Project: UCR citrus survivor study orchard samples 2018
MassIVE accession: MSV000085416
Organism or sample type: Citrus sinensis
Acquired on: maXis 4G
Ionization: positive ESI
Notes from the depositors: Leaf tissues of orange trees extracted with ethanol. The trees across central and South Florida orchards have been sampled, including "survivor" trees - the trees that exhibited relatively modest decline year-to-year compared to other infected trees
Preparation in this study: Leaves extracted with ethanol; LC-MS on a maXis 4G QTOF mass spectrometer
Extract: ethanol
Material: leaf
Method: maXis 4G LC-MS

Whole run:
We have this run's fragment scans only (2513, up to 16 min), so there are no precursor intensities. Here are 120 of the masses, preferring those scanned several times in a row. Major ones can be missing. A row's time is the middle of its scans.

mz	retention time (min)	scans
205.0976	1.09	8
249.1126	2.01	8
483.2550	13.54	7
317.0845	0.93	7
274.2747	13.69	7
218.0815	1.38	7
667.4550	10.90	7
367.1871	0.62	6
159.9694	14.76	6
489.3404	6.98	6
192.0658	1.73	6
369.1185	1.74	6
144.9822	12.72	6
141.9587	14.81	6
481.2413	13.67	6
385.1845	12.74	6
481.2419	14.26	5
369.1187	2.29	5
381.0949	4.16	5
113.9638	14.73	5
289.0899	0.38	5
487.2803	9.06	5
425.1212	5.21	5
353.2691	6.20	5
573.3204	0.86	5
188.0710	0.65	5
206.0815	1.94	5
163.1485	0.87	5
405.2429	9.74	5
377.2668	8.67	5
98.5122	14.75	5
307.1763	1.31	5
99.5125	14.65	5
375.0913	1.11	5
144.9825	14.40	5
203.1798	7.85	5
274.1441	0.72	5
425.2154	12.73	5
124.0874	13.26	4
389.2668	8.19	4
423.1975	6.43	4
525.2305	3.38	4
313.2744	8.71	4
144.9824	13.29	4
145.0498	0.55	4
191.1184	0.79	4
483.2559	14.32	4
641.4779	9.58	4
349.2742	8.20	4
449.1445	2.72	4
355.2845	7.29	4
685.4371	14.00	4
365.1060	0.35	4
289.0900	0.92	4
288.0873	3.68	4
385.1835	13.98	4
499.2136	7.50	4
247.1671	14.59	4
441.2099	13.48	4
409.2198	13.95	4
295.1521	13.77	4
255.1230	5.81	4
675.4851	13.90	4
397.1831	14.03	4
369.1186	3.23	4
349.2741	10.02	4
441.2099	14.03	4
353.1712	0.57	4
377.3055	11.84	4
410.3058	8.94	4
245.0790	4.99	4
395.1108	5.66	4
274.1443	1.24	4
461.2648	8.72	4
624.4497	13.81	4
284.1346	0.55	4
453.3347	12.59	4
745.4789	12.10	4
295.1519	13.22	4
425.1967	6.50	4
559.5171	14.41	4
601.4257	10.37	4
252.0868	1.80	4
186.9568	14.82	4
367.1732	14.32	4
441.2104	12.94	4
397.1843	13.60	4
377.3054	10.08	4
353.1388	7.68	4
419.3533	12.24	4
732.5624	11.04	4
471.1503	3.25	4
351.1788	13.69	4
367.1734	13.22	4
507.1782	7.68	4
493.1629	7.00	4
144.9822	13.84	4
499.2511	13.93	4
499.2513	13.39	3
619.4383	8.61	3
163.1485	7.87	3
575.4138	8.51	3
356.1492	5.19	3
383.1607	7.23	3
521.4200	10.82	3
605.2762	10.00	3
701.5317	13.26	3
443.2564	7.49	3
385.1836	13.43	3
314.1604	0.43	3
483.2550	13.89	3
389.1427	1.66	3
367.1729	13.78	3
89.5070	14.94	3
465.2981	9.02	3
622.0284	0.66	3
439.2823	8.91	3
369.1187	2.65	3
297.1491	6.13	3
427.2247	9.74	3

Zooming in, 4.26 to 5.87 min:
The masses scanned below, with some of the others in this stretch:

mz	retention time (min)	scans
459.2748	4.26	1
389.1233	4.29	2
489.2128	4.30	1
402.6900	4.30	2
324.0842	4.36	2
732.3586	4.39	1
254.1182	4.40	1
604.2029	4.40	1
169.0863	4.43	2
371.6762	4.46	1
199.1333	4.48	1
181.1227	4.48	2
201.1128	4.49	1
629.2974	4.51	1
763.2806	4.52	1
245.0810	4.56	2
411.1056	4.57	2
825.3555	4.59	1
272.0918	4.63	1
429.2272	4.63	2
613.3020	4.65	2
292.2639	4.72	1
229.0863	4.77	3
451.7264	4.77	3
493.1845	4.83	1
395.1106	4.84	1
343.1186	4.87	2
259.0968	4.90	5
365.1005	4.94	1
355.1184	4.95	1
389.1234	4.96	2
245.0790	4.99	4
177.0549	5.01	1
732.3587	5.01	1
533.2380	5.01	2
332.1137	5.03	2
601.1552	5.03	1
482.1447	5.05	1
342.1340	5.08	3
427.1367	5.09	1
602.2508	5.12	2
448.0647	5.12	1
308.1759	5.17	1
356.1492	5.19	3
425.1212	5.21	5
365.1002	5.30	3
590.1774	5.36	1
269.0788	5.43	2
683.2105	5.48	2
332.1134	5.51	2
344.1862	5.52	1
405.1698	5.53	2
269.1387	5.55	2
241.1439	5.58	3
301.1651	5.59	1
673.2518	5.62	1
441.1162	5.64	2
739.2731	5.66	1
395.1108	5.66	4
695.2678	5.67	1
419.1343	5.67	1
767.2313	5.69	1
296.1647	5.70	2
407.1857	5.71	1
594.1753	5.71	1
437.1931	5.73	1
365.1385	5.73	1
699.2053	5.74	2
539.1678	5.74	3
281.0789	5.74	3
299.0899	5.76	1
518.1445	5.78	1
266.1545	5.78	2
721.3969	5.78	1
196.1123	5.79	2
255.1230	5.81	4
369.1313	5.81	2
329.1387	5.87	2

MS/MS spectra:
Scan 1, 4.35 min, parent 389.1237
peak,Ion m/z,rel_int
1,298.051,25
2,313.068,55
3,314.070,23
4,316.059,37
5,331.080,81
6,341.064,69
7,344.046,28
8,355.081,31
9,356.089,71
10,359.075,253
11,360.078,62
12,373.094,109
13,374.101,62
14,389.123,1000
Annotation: [M+H]+ of C20H20O8: Artemetin, COc1ccc(-c2oc3cc(OC)c(OC)c(O)c3c(=O)c2OC)cc1OC, or an isomer much like it.
Chance of each structure for C20H20O8 [M+H]+:
  Artemetin, COc1ccc(-c2oc3cc(OC)c(OC)c(O)c3c(=O)c2OC)cc1OC (0.12)
  none of these (0.88)
Assigned peaks:
  316.059 C16H12O7+•
  331.080 C17H15O7+ (loss of C3H6O)
  355.081 C19H15O7+
  356.089 C19H16O7+•
  359.075 C18H15O8+ (loss of C2H6)
  373.094 C19H17O8+ (loss of CH4)
  374.101 C19H18O8+•
  389.123 precursor

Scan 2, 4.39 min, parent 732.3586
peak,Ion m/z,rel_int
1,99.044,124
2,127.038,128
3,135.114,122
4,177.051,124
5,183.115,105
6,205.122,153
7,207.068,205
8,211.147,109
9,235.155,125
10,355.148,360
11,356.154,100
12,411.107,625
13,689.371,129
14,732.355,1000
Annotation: By mass alone: 99.044 C5H7O2+.

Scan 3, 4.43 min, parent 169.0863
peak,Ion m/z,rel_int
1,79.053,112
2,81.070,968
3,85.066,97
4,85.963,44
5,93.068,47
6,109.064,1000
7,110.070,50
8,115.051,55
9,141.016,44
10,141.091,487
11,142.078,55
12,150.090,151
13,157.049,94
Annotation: The ion is C9H13O3+.
Assigned peaks:
  79.053 C6H7+ (loss of C3H6O3)
  81.070 C6H9+ (loss of C3H4O3)
  109.064 C7H9O+ (loss of C2H4O2)
  141.091 C8H13O2+ (loss of CO)

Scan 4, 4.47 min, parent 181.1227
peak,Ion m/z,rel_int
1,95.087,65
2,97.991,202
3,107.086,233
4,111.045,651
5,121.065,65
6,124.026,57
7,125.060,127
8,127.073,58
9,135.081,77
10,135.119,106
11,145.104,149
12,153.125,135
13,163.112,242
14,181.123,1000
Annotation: Likely formula C11H16O2 ([M+H]+, ion C11H17O2+).
Assigned peaks:
  107.086 C8H11+ (loss of C3H6O2)
  111.045 C6H7O2+ (loss of C5H10)
  121.065 C8H9O+ (loss of C3H8O)
  125.060 C7H9O2+ (loss of C4H8)
  135.081 C9H11O+ (loss of C2H6O)
  163.112 C11H15O+ (loss of H2O)
  181.123 precursor

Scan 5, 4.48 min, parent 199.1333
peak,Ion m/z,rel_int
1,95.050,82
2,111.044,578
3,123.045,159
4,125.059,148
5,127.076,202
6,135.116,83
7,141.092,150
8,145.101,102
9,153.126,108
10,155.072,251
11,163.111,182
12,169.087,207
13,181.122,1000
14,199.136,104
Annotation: Likely formula C11H18O3 ([M+H]+, ion C11H19O3+).
Assigned peaks:
  95.050 C6H7O+ (loss of C5H12O2)
  111.044 C6H7O2+ (loss of C5H12O)
  125.059 C7H9O2+ (loss of C4H10O)
  127.076 C7H11O2+ (loss of C4H8O)
  135.116 C10H15+ (loss of CH2O2 + H2O)
  145.101 C11H13+ (loss of 3 H2O)
  181.122 C11H17O2+ (loss of H2O)

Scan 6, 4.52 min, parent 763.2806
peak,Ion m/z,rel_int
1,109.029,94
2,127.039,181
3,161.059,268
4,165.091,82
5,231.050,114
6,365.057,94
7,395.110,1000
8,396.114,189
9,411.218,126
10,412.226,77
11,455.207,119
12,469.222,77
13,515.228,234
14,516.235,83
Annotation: By mass alone: 127.039 C6H7O3+, 109.029 C6H5O2+.

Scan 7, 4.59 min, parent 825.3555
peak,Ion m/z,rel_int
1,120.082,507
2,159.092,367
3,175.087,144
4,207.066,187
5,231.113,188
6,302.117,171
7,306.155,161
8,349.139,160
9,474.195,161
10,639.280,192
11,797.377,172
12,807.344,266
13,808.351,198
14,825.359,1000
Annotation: Losses from the precursor: H2O to 807.344. By mass alone: 159.092 C10H11N2+. Commonly read as 159.092 (tryptophan immonium), though other structures fit.

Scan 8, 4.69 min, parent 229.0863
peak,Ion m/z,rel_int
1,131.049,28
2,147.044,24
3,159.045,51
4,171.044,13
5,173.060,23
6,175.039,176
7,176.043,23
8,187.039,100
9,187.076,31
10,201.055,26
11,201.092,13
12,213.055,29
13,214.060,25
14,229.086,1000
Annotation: The ion is C14H13O3+.
Assigned peaks:
  131.049 C9H7O+ (loss of C5H6O2)
  147.044 C9H7O2+ (loss of C5H6O)
  159.045 C10H7O2+ (loss of C4H6O)
  171.044 C11H7O2+ (loss of C3H6O)
  173.060 C11H9O2+ (loss of C3H4O)
  175.039 C10H7O3+ (loss of C4H6)
  187.039 C11H7O3+ (loss of C3H6)
  187.076 C12H11O2+ (loss of C2H2O)
  201.055 C12H9O3+ (loss of C2H4)
  201.092 C13H13O2+ (loss of CO)
  213.055 C13H9O3+ (loss of CH4)
  229.086 precursor

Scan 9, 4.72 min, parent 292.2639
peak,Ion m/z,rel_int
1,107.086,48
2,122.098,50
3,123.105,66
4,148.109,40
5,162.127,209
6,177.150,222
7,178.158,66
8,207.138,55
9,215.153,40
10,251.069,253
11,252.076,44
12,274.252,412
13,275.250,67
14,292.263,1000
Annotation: Likely formula C19H33NO ([M+H]+, ion C19H34NO+).

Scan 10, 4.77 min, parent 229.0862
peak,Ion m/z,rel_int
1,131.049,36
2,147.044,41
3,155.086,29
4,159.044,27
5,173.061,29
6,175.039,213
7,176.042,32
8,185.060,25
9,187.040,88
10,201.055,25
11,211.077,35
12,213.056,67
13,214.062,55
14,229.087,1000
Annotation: Likely formula C14H12O3 ([M+H]+, ion C14H13O3+).
Chance of each structure for C14H12O3 [M+H]+:
  Seselin, CC1(C)C=Cc2c(ccc3ccc(=O)oc23)O1 (0.19)
  Xanthyletin, CC1(C)C=Cc2cc3ccc(=O)oc3cc2O1 (0.11)
  none of these (0.70)
Assigned peaks:
  131.049 C9H7O+ (loss of C5H6O2)
  147.044 C9H7O2+ (loss of C5H6O)
  155.086 C12H11+ (loss of C2H2O3)
  159.044 C10H7O2+ (loss of C4H6O)
  175.039 C10H7O3+ (loss of C4H6)
  185.060 C12H9O2+ (loss of C2H4O)
  187.040 C11H7O3+ (loss of C3H6)
  201.055 C12H9O3+ (loss of C2H4)
  213.056 C13H9O3+ (loss of CH4)
  214.062 C13H10O3+•
  229.087 precursor

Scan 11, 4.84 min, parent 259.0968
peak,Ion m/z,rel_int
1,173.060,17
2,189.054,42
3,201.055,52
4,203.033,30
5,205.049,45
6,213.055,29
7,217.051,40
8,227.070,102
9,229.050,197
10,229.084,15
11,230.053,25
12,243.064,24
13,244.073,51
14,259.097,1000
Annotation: The ion is C15H15O4+. Class: Coumarins and derivatives.
Assigned peaks:
  173.060 C11H9O2+ (loss of C4H6O2)
  189.054 C11H9O3+ (loss of C4H6O)
  201.055 C12H9O3+ (loss of C3H6O)
  205.049 C11H9O4+ (loss of C4H6)
  213.055 C13H9O3+ (loss of C2H6O)
  227.070 C14H11O3+ (loss of CH4O)
  229.050 C13H9O4+ (loss of C2H6)
  244.073 C14H12O4+•
  259.097 precursor

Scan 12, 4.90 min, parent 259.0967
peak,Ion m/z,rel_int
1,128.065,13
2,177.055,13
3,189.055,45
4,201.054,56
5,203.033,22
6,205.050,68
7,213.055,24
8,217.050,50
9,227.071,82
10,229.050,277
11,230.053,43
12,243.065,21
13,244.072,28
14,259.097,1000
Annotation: The ion is C15H15O4+. Class: Coumarins and derivatives.
Assigned peaks:
  177.055 C10H9O3+ (loss of C5H6O)
  189.055 C11H9O3+ (loss of C4H6O)
  201.054 C12H9O3+ (loss of C3H6O)
  205.050 C11H9O4+ (loss of C4H6)
  213.055 C13H9O3+ (loss of C2H6O)
  217.050 C12H9O4+ (loss of C3H6)
  227.071 C14H11O3+ (loss of CH4O)
  229.050 C13H9O4+ (loss of C2H6)
  243.065 C14H11O4+ (loss of CH4)
  259.097 precursor

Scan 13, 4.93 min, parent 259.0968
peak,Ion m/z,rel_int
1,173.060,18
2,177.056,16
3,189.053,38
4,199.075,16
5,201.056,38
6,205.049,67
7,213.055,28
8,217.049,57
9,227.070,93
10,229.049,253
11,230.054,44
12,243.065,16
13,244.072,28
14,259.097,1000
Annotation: The ion is C15H15O4+. Class: Coumarins and derivatives.
Assigned peaks:
  173.060 C11H9O2+ (loss of C4H6O2)
  177.056 C10H9O3+ (loss of C5H6O)
  201.056 C12H9O3+ (loss of C3H6O)
  205.049 C11H9O4+ (loss of C4H6)
  213.055 C13H9O3+ (loss of C2H6O)
  217.049 C12H9O4+ (loss of C3H6)
  227.070 C14H11O3+ (loss of CH4O)
  229.049 C13H9O4+ (loss of C2H6)
  243.065 C14H11O4+ (loss of CH4)
  244.072 C14H12O4+•
  259.097 precursor

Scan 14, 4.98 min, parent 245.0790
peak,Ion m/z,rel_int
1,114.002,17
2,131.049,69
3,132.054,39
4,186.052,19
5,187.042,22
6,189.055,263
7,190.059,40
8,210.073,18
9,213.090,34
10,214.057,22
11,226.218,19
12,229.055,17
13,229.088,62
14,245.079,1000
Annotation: The ion is C12H14NaO4+.
Assigned peaks:
  131.049 C9H7O+ (loss of C3H7NaO3)
  189.055 C11H9O3+
  245.079 precursor

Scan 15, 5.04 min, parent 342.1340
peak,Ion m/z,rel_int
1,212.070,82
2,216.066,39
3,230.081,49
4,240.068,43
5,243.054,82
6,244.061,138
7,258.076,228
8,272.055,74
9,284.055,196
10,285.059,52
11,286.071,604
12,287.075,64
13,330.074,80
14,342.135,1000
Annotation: The ion is C19H20NO5+.
Assigned peaks:
  212.070 C13H10NO2+ (loss of C6H10O3)
  216.066 C12H10NO3+ (loss of C7H10O2)
  230.081 C13H12NO3+ (loss of C6H8O2)
  243.054 C13H9NO4+•
  244.061 C13H10NO4+ (loss of C6H10O)
  258.076 C14H12NO4+ (loss of C5H8O)
  272.055 C14H10NO5+ (loss of C5H10)
  284.055 C15H10NO5+ (loss of C4H10)
  286.071 C15H12NO5+ (loss of C4H8)
  342.135 precursor

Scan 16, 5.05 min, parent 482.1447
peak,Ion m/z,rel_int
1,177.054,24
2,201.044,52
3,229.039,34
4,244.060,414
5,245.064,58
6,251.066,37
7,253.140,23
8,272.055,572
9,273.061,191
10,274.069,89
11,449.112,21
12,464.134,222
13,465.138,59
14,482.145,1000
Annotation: Likely formula C25H23NO9 ([M+H]+, ion C25H24NO9+).
Assigned peaks:
  177.054 C10H9O3+
  244.060 C13H10NO4+
  272.055 C14H10NO5+
  274.069 C11H14O8+•
  464.134 C25H22NO8+ (loss of H2O)
  482.145 precursor

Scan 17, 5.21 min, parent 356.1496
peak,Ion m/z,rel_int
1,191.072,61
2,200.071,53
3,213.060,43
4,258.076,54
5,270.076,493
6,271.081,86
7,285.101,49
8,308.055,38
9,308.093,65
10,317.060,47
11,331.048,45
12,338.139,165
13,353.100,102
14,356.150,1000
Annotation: The ion is C20H22NO5+.
Chance of each structure for C20H21NO5 [M+H]+:
  Marshmine, C=C(C)C(O)Cc1c(OC)cc(O)c2c(=O)c3cccc(O)c3n(C)c12 (0.31)
  none of these (0.69)
Assigned peaks:
  191.072 C14H9N+•
  200.071 C12H10NO2+ (loss of C8H12O3)
  258.076 C14H12NO4+ (loss of C6H10O)
  270.076 C15H12NO4+ (loss of C5H10O)
  308.093 C18H14NO4+
  338.139 C20H20NO4+ (loss of H2O)
  356.150 precursor

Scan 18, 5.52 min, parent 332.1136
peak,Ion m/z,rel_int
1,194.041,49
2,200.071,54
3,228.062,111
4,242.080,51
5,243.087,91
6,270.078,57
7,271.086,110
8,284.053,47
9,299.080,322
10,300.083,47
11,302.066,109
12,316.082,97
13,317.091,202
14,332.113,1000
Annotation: Likely formula C17H17NO6 ([M+H]+, ion C17H18NO6+).
Assigned peaks:
  200.071 C12H10NO2+ (loss of C5H8O4)
  228.062 C10H12O6+•
  243.087 C11H15O6+ (loss of C6H3N)
  299.080 C16H13NO5+•
  302.066 C15H12NO6+ (loss of C2H6)
  316.082 C16H14NO6+ (loss of CH4)
  332.113 precursor

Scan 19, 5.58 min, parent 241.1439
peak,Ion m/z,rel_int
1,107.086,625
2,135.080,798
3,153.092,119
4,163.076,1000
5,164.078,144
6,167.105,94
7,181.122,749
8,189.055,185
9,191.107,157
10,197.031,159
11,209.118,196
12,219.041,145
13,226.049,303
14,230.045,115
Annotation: Likely formula C13H20O4 ([M+H]+, ion C13H21O4+).
Assigned peaks:
  107.086 C8H11+ (loss of C5H10O4)
  135.080 C9H11O+ (loss of C4H10O3)
  153.092 C9H13O2+ (loss of C4H8O2)
  163.076 C10H11O2+
  181.122 C11H17O2+ (loss of C2H4O2)
  191.107 C12H15O2+
  209.118 C12H17O3+ (loss of CH4O)

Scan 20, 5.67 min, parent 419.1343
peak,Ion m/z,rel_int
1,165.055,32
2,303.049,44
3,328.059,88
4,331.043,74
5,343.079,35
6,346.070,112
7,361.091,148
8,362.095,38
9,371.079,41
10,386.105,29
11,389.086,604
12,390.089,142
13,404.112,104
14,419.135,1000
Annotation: Tentatively 7-Hydroxy-3,3',4',5,6,8-hexamethoxyflavone, COc1ccc(-c2oc3c(OC)c(O)c(OC)c(OC)c3c(=O)c2OC)cc1OC or a related isomer (C21H22O9, [M+H]+). Class: Flavonoids.
Assigned peaks:
  165.055 C9H9O3+
  303.049 C15H11O7+ (loss of C6H12O2)
  328.059 C17H12O7+•
  346.070 C17H14O8+•
  361.091 C18H17O8+ (loss of C3H6O)
  389.086 C19H17O9+ (loss of C2H6)
  404.112 C20H20O9+•
  419.135 precursor

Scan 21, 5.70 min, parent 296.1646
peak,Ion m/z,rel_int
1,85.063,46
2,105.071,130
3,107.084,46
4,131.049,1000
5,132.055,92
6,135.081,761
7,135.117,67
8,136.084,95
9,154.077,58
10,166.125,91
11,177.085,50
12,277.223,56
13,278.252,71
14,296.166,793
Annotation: Tentative composition C19H22NO2+. This scan alone may not settle the call.
Assigned peaks:
  105.071 C8H9+ (loss of C11H13NO2)
  131.049 C9H7O+ (loss of C10H15NO)
  135.081 C9H11O+ (loss of C10H11NO)
  135.117 C10H15+ (loss of C9H7NO2)
  296.166 precursor

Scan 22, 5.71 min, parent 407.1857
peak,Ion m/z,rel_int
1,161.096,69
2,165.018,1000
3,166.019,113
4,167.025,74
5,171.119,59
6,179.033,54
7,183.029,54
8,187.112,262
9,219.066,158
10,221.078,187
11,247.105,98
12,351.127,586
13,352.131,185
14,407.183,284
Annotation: Likely formula C25H26O5 ([M+H]+, ion C25H27O5+).
Chance of each structure for C25H26O5 [M+H]+:
  Euchrenone A10, CC(C)=CCc1c(O)cc(O)c2c1OC(c1ccc3c(c1)C=CC(C)(C)O3)CC2=O (0.17)
  CC(C)=CCc1c(O)cc2c(c1O)C(=O)CC(c1ccc3c(c1)C=CC(C)(C)O3)O2 (0.06)
  none of these (0.77)
Assigned peaks:
  161.096 C11H13O+
  165.018 C8H5O4+
  183.029 C8H7O5+
  187.112 C13H15O+
  219.066 C12H11O4+ (loss of C13H16O)
  407.183 precursor

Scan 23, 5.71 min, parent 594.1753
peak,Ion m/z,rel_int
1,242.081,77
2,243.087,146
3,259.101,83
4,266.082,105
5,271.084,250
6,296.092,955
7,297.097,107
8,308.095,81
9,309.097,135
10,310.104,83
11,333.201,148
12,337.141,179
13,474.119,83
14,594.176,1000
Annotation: Ranked ion formulas (unconfirmed): C26H32N3O11S+, score 0.10.

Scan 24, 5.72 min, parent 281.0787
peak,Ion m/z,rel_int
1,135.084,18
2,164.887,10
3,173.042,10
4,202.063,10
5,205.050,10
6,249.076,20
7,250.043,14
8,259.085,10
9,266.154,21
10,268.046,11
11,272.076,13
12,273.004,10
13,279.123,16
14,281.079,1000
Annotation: Tentative composition C15H14NaO4+. This scan alone may not settle the call.

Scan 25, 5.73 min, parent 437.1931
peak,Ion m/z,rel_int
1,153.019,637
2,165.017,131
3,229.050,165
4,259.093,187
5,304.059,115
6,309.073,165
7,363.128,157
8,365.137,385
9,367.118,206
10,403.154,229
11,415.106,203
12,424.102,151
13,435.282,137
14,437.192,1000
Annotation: Tentative composition C24H30NaO6+. This scan alone may not settle the call.

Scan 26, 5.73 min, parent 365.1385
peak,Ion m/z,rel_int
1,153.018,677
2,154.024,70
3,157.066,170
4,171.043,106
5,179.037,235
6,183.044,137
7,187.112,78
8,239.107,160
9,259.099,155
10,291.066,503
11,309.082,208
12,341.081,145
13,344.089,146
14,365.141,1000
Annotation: Likely formula C22H20O5 ([M+H]+, ion C22H21O5+).
Chance of each structure for C22H20O5 [M+H]+:
  Abyssinoflavanone vi, CC(C)=CCc1cc(C2CC(=O)c3c(O)cc(O)cc3O2)cc2ccoc12 (0.48)
  CC(C)=CCc1cc2occc2cc1C1CC(=O)c2c(O)cc(O)cc2O1 (in silico) (0.04)
  none of these (0.48)
Assigned peaks:
  153.018 C7H5O4+
  171.043 C11H7O2+ (loss of C11H14O3)
  183.044 C12H7O2+ (loss of C10H14O3)
  187.112 C13H15O+ (loss of C9H6O4)
  239.107 C16H15O2+ (loss of C6H6O3)
  291.066 C18H11O4+ (loss of C4H10O)
  365.141 precursor

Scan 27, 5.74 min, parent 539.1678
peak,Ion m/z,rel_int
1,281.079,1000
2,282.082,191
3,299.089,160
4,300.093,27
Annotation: The ion is C30H28NaO8+.
Assigned peaks:
  281.079 C15H14NaO4+
  299.089 C15H16NaO5+

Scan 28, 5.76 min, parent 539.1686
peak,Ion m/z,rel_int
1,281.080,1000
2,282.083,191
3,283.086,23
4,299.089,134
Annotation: The ion is C30H28NaO8+.
Assigned peaks:
  281.080 C15H14NaO4+
  299.089 C15H16NaO5+

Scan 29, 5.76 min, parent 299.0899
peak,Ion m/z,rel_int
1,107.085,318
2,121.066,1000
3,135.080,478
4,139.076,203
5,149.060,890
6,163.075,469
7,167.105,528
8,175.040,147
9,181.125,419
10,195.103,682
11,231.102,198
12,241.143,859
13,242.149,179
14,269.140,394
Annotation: Tentative composition C15H16NaO5+. This scan alone may not settle the call.
Assigned peaks:
  107.085 C8H11+ (loss of C7H5NaO5)
  121.066 C8H9O+ (loss of C7H7NaO4)
  135.080 C9H11O+ (loss of C6H5NaO4)
  139.076 C8H11O2+ (loss of C7H5NaO3)
  149.060 C9H9O2+ (loss of C6H7NaO3)
  163.075 C10H11O2+ (loss of C5H5NaO3)
  175.040 C10H7O3+ (loss of C5H9NaO2)
  231.102 C14H15O3+ (loss of CHNaO2)

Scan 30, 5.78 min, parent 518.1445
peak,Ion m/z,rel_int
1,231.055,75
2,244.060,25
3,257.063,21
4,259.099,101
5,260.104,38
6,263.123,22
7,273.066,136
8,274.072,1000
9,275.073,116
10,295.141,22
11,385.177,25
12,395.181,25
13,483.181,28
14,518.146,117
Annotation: The ion is C28H24NO9+. Class: Quinolines and derivatives.
Assigned peaks:
  259.099 C18H13NO+•
  274.072 C14H12NO5+
  518.146 precursor

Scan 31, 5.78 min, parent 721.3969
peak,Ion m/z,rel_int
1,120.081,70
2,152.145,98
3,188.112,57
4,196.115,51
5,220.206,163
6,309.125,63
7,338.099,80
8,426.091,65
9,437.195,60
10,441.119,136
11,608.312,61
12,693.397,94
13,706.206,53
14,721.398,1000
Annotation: By mass alone: 120.081 C8H10N+. Commonly read as 120.081 (phenylalanine immonium), though other structures fit.

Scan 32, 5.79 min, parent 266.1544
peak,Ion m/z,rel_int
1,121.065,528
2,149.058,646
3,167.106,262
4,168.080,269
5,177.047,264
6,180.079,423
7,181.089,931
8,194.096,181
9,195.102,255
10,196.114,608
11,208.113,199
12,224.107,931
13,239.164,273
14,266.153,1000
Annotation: Likely formula C18H19NO ([M+H]+, ion C18H20NO+).

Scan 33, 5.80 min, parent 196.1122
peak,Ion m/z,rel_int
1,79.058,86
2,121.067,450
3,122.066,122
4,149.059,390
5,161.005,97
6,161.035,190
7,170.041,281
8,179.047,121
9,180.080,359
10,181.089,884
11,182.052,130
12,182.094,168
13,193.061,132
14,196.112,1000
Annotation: Tentative composition C14H14N+.

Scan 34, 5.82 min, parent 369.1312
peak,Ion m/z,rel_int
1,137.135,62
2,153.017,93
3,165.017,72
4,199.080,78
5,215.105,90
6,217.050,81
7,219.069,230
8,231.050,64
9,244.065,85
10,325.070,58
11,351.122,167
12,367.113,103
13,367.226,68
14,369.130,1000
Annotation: Tentative composition C19H22NaO6+.

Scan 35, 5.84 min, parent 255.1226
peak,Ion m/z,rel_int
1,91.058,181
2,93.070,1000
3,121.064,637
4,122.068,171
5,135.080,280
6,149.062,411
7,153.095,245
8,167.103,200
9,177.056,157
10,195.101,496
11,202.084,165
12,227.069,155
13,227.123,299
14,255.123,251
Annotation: The ion is C13H19O5+. This scan alone may not settle the call.

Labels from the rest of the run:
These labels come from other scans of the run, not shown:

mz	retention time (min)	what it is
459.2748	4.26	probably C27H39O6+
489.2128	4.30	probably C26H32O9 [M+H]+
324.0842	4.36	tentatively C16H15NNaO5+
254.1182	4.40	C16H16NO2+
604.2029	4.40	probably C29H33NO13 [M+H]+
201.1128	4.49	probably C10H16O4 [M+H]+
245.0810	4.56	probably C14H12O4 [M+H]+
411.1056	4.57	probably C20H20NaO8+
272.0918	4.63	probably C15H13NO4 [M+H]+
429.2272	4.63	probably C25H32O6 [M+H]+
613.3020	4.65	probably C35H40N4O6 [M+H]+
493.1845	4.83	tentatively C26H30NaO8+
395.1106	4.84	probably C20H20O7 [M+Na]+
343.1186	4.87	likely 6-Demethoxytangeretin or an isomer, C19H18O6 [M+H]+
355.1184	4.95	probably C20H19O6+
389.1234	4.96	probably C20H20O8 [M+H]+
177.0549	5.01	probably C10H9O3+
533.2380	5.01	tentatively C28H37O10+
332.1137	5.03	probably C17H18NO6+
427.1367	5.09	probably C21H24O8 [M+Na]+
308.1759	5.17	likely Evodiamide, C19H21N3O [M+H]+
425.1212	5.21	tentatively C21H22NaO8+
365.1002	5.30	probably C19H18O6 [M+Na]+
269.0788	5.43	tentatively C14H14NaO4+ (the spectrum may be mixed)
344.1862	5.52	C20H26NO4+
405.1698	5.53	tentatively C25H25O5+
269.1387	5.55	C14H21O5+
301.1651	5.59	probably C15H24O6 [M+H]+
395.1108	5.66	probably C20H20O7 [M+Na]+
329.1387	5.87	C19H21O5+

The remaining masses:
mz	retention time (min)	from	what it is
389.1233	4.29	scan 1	Artemetin or an isomer, C20H20O8 [M+H]+
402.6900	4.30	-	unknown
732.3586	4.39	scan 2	unknown
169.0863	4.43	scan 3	C9H13O3+
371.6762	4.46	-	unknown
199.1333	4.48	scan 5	probably C11H18O3 [M+H]+
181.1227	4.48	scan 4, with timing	probably [M+H-H2O]+ of the molecule that gives 199.1333 (C11H18O3)
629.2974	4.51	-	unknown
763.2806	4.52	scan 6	unknown
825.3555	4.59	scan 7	unknown
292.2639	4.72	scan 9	probably C19H33NO [M+H]+
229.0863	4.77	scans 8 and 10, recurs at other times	probably C14H12O3 [M+H]+ (perhaps background, or a peak's tail)
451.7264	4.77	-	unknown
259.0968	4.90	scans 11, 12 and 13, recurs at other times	C15H15O4+ (perhaps background, or a peak's tail)
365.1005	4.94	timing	probably [M+Na]+ of the molecule that gives 343.1186 (likely 6-Demethoxytangeretin or an isomer)
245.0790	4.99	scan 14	C12H14NaO4+
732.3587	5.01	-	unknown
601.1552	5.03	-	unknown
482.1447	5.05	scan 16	probably C25H23NO9 [M+H]+
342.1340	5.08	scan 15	C19H20NO5+
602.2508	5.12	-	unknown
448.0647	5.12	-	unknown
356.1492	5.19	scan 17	C20H22NO5+
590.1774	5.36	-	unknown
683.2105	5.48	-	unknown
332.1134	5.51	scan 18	probably C17H17NO6 [M+H]+
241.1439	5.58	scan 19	probably C13H20O4 [M+H]+
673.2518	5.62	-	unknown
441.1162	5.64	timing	probably [M+Na]+ of the molecule that gives 419.1343 (tentatively 7-Hydroxy-3,3',4',5,6,8-hexamethoxyflavone or an isomer)
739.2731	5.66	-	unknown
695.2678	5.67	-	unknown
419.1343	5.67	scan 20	tentatively 7-Hydroxy-3,3',4',5,6,8-hexamethoxyflavone or an isomer, C21H22O9 [M+H]+
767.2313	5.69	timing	probably [2M+Na]+ of the molecule that gives 395.1108 (C20H20O7)
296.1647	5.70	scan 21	tentatively C19H22NO2+
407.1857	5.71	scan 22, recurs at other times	probably C25H26O5 [M+H]+ (perhaps background, or a peak's tail)
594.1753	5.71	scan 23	unknown
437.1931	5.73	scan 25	tentatively C24H30NaO6+
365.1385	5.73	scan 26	probably C22H20O5 [M+H]+
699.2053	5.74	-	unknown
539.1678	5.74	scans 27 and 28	C30H28NaO8+
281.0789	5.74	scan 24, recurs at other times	tentatively C15H14NaO4+ (perhaps background, or a peak's tail)
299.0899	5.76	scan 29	tentatively C15H16NaO5+
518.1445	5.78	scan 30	C28H24NO9+
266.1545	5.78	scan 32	probably C18H19NO [M+H]+
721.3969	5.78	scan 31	unknown
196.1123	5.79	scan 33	tentatively C14H14N+
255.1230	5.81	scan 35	probably C13H19O5+
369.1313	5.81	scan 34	tentatively C19H22NaO6+

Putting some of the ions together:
- At 4.48 min, 2 masses probably come from one molecule, C11H18O3: 199.1333 [M+H]+ and 181.1227 [M+H-H2O]+.
- At 4.87 min, 2 masses probably come from one molecule, likely 6-Demethoxytangeretin or an isomer (C19H18O6): 343.1186 [M+H]+ and 365.1005 [M+Na]+.
- At 5.66 min, 2 masses probably come from one molecule, C20H20O7: 395.1108 [M+Na]+ and 767.2313 [2M+Na]+.
- At 5.67 min, 2 masses probably come from one molecule, tentatively 7-Hydroxy-3,3',4',5,6,8-hexamethoxyflavone or an isomer (C21H22O9): 419.1343 [M+H]+ and 441.1162 [M+Na]+.